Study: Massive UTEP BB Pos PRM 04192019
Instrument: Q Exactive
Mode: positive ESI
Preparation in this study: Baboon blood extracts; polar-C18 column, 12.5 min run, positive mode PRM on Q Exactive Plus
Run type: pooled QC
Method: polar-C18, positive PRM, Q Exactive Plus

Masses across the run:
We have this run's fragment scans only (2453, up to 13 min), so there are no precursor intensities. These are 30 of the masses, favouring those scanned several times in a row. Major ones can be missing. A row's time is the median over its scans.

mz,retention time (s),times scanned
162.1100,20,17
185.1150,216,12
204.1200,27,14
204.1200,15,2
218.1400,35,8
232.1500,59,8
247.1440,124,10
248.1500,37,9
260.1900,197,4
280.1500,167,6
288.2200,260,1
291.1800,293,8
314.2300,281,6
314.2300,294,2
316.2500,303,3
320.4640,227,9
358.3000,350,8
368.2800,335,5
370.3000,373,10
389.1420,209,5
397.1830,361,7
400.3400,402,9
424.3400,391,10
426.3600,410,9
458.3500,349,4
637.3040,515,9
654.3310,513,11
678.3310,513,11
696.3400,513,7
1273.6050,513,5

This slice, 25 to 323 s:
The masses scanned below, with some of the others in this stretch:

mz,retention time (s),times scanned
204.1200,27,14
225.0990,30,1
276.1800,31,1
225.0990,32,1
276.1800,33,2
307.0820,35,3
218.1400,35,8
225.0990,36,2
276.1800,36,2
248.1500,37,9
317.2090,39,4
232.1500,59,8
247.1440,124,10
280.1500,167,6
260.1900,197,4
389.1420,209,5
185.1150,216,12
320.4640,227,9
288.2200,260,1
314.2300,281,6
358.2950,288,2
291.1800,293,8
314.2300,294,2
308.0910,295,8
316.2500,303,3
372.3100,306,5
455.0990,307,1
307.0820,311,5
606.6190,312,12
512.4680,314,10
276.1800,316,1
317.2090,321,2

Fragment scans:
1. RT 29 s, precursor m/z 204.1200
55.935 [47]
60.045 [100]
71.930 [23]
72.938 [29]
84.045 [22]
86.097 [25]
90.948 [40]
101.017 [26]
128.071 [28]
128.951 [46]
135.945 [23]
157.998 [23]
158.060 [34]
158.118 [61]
Reads as inorganic or metal-containing ion. A better scan would help confirm this. Confidence 0.78.

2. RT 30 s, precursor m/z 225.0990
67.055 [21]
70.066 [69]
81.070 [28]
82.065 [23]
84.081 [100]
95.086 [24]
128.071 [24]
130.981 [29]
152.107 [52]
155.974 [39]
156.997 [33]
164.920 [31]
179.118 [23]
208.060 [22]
Reads as inorganic or metal-containing ion. A better scan would help confirm this. Confidence 0.78.

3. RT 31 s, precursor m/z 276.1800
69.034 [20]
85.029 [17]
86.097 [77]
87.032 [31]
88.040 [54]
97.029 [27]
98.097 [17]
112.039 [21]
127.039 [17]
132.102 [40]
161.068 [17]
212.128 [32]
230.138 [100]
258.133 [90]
Reads as inorganic or metal-containing ion. A better scan would help confirm this. Confidence 0.78.

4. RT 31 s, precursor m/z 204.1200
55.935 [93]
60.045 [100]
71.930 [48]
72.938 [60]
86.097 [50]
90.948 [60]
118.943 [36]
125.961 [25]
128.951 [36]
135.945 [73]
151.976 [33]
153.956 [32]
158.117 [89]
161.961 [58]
Reads as inorganic or metal-containing ion. A better scan would help confirm this. Confidence 0.78.

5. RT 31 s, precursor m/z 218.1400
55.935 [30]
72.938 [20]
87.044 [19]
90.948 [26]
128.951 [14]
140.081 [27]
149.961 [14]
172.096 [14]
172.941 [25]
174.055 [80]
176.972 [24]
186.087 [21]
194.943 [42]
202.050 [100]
The ion is C10H20NO4+. A better scan would help confirm this. Some main peaks are unassigned, so the spectrum may be mixed.

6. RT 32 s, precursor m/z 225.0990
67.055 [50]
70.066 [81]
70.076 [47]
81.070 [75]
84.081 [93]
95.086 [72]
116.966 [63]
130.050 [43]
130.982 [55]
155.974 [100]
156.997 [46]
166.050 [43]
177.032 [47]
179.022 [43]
Reads as inorganic or metal-containing ion. A better scan would help confirm this. Confidence 0.78.

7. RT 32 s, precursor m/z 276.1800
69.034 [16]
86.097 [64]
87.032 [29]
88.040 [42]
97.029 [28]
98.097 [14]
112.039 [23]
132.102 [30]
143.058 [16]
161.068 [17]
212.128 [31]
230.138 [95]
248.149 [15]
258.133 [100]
Reads as inorganic or metal-containing ion. A better scan would help confirm this. Confidence 0.78.

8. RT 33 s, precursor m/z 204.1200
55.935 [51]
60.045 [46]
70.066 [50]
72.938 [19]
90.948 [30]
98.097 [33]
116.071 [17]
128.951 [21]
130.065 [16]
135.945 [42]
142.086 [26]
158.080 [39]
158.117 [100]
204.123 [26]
Reads as inorganic or metal-containing ion. A better scan would help confirm this. Confidence 0.78.

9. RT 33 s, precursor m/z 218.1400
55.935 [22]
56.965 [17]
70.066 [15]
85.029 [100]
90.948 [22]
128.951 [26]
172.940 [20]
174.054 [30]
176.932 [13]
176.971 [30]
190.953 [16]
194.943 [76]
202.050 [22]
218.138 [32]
Tentative composition C10H20NO4+. Some main peaks are unassigned, so the spectrum may be mixed.

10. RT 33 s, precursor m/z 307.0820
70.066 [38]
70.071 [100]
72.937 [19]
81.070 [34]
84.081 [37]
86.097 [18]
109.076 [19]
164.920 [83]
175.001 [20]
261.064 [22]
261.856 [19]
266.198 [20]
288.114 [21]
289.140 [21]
By mass alone: 109.076 C6H9N2+, 86.097 C5H12N+, 84.081 C5H10N+, 81.070 C6H9+, 70.066 C4H8N+. Often a marker: 86.097 (leucine or isoleucine immonium), 84.081 (lysine or pipecolate immonium), 70.066 (proline immonium); isomers are possible.

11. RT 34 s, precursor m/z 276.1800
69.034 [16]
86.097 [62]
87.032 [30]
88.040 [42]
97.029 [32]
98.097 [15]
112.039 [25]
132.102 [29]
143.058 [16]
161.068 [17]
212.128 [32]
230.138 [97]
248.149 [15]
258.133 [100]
Reads as inorganic or metal-containing ion. A better scan would help confirm this. Confidence 0.78.

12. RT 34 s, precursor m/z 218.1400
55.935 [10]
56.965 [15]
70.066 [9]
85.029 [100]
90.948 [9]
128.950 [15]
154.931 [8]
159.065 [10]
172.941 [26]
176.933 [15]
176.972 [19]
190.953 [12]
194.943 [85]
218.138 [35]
Tentative composition C10H20NO4+. Some main peaks are unassigned, so the spectrum may be mixed.

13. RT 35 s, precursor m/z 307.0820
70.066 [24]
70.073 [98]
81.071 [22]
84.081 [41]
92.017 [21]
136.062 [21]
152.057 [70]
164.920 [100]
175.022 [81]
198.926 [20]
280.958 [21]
By mass alone: 84.081 C5H10N+, 81.071 C6H9+, 70.066 C4H8N+. Often a marker: 84.081 (lysine or pipecolate immonium), 70.066 (proline immonium); isomers are possible.

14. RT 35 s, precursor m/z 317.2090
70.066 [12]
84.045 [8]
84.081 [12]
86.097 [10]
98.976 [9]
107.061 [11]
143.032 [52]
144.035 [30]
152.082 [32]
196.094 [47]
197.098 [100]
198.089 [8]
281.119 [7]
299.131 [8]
Tentative composition C15H29N2O5+. A better scan would help confirm this.

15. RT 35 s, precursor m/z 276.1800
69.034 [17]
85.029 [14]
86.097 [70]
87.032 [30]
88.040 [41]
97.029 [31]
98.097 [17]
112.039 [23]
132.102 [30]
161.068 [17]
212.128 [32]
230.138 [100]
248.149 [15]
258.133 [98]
Reads as inorganic or metal-containing ion. A better scan would help confirm this. Confidence 0.78.

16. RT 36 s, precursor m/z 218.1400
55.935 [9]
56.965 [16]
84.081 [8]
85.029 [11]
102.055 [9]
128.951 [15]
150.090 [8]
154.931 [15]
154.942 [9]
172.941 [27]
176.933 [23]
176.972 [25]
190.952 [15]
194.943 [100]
Tentative composition C10H20NO4+. Some main peaks are unassigned, so the spectrum may be mixed.

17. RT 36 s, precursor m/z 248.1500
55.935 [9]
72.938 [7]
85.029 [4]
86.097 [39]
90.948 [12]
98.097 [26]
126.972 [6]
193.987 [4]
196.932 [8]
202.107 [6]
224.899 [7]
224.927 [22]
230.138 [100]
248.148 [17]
Tentative composition C11H22NO5+. A better scan would help confirm this. Confidence 0.81.
Annotated peaks: 85.029 C4H5O2+ (C7H17NO3 lost); 86.097 C5H12N+ (C6H10O5 lost); 98.097 C6H12N+ (C5H10O5 lost); 202.107 C9H16NO4+ (C2H6O lost); 230.138 C11H20NO4+ (H2O lost); 248.148 C11H22NO5+ (precursor)

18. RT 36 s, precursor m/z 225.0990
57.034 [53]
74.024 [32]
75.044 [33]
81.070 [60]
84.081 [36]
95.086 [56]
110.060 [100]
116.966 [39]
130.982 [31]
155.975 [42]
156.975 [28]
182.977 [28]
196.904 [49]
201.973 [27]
Reads as inorganic or metal-containing ion. A better scan would help confirm this. Confidence 0.78.

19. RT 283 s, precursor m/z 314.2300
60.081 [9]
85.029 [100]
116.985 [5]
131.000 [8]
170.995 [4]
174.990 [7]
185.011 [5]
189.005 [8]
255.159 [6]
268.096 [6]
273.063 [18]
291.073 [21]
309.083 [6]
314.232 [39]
Tentative composition C17H32NO4+. Confidence 0.78.
Annotated peaks: 60.081 C3H10N+; 85.029 C4H5O2+; 255.159 C14H23O4+ (C3H9N lost); 314.232 C17H32NO4+ (precursor)

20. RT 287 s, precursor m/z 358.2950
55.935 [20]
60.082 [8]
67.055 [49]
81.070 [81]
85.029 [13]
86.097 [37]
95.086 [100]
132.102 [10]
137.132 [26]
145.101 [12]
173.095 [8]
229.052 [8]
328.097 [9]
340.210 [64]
Tentative composition C20H40NO4+. Confidence 0.85.
Annotated peaks: 60.082 C3H10N+; 67.055 C5H7+; 81.070 C6H9+; 85.029 C4H5O2+; 86.097 C5H12N+; 95.086 C7H11+; 132.102 C6H14NO2+; 137.132 C10H17+; 145.101 C11H13+; 173.095 C12H13O+

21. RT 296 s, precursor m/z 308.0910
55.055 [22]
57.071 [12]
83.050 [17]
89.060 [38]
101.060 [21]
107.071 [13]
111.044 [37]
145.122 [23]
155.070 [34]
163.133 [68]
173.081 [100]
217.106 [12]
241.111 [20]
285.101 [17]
Formula candidates: C10H18N3O6S+ 0.14. By mass alone: 107.071 C4H11O3+, 89.060 C4H9O2+, 57.071 C4H9+, 55.055 C4H7+. Often a marker: 89.060 (polyethylene glycol unit); isomers are possible.

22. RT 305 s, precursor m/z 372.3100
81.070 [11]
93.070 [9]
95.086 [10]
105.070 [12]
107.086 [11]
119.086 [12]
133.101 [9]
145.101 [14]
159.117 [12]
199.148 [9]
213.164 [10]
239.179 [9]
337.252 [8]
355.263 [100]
The ion is C21H42NO4+. A better scan would help confirm this. Some main peaks are unassigned, so the spectrum may be mixed.

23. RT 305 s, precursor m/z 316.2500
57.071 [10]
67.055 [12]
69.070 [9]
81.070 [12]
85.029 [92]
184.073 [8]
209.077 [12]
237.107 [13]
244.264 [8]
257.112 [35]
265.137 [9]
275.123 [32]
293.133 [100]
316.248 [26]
The ion is C17H34NO4+. A better scan would help confirm this. Some main peaks are unassigned, so the spectrum may be mixed.

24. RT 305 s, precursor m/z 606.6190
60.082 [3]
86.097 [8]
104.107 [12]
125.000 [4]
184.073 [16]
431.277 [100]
By mass alone: 104.107 C5H14NO+, 86.097 C5H12N+.

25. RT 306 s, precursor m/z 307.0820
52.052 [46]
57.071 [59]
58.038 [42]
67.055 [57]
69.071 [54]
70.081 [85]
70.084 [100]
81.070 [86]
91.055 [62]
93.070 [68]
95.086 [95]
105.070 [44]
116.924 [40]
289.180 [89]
Tentative composition C16H11N4O3+. This spectrum alone may not be enough to confirm it.

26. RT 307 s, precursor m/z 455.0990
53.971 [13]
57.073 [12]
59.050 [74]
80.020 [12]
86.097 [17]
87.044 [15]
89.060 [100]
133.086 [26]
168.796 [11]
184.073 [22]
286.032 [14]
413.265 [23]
By mass alone: 89.060 C4H9O2+, 87.044 C4H7O2+, 86.097 C5H12N+, 59.050 C3H7O+. Often a marker: 89.060 (polyethylene glycol unit); isomers are possible.

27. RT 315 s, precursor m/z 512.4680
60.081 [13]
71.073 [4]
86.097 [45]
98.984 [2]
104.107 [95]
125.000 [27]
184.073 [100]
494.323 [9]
By mass alone: 104.107 C5H14NO+, 86.097 C5H12N+, 60.081 C3H10N+. Often a marker: 104.107 (choline); isomers are possible.

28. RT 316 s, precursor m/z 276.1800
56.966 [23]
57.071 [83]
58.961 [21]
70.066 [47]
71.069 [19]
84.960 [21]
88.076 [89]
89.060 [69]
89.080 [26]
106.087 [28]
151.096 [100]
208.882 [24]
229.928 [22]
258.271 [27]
Tentative composition C13H26NO5+. A better scan would help confirm this. Confidence 0.83.
Annotated peaks: 57.071 C4H9+; 89.060 C4H9O2+ (C9H17NO3 lost); 151.096 C6H15O4+ (C7H11NO lost)

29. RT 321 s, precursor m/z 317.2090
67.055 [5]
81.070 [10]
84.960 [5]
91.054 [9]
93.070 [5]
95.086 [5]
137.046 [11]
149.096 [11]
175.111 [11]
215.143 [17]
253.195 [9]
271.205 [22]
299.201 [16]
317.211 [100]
Tentative composition C20H29O3+. Confidence 0.83.
Annotated peaks: 67.055 C5H7+; 81.070 C6H9+; 91.054 C7H7+; 93.070 C7H9+; 95.086 C7H11+; 149.096 C10H13O+ (C10H16O2 lost); 175.111 C12H15O+ (C8H14O2 lost); 215.143 C15H19O+ (C5H10O2 lost); 253.195 C19H25+ (CH2O2 + H2O lost); 271.205 C19H27O+ (CH2O2 lost); 299.201 C20H27O2+ (H2O lost); 317.211 C20H29O3+ (precursor)
Structure candidates for C20H30O4 [M+H-H2O]+, most likely first: 0.14 CC(C)C1(O)C=C2C(=O)CC3C(C)(C(=O)O)CCCC3(C)C2CC1; 0.86 something else

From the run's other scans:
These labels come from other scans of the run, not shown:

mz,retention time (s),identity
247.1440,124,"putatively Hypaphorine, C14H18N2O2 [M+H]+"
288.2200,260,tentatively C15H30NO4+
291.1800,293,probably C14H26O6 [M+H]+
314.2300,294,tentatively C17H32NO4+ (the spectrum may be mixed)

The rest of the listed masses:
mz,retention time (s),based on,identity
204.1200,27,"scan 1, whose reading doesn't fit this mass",no label
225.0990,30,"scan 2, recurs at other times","probably an inorganic or metal-containing ion (perhaps background, or a peak's tail)"
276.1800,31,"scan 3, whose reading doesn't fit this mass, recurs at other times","no label (perhaps background, or a peak's tail)"
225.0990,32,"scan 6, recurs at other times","probably an inorganic or metal-containing ion (perhaps background, or a peak's tail)"
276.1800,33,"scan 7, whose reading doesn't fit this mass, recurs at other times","no label (perhaps background, or a peak's tail)"
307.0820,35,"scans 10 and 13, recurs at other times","no label (perhaps background, or a peak's tail)"
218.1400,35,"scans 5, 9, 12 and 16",probably C10H20NO4+ (the spectrum may be mixed)
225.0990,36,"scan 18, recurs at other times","probably an inorganic or metal-containing ion (perhaps background, or a peak's tail)"
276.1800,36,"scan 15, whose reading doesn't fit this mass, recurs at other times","no label (perhaps background, or a peak's tail)"
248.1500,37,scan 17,tentatively C11H22NO5+
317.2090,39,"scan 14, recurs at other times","tentatively C15H29N2O5+ (perhaps background, or a peak's tail)"
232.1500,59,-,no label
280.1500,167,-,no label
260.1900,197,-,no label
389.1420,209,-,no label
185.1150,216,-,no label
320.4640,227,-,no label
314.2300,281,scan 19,tentatively C17H32NO4+
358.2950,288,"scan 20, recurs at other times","tentatively C20H40NO4+ (perhaps background, or a peak's tail)"
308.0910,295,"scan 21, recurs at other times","no label (perhaps background, or a peak's tail)"
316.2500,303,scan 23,probably C17H34NO4+ (the spectrum may be mixed)
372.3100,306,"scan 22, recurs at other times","probably C21H42NO4+ (the spectrum may be mixed) (perhaps background, or a peak's tail)"
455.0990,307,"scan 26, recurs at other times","no label (perhaps background, or a peak's tail)"
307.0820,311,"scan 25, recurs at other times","tentatively C16H11N4O3+ (perhaps background, or a peak's tail)"
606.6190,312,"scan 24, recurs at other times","no label (perhaps background, or a peak's tail)"
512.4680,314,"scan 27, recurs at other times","no label (perhaps background, or a peak's tail)"
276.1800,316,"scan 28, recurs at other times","tentatively C13H26NO5+ (perhaps background, or a peak's tail)"
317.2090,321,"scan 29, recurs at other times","tentatively C20H29O3+ (perhaps background, or a peak's tail)"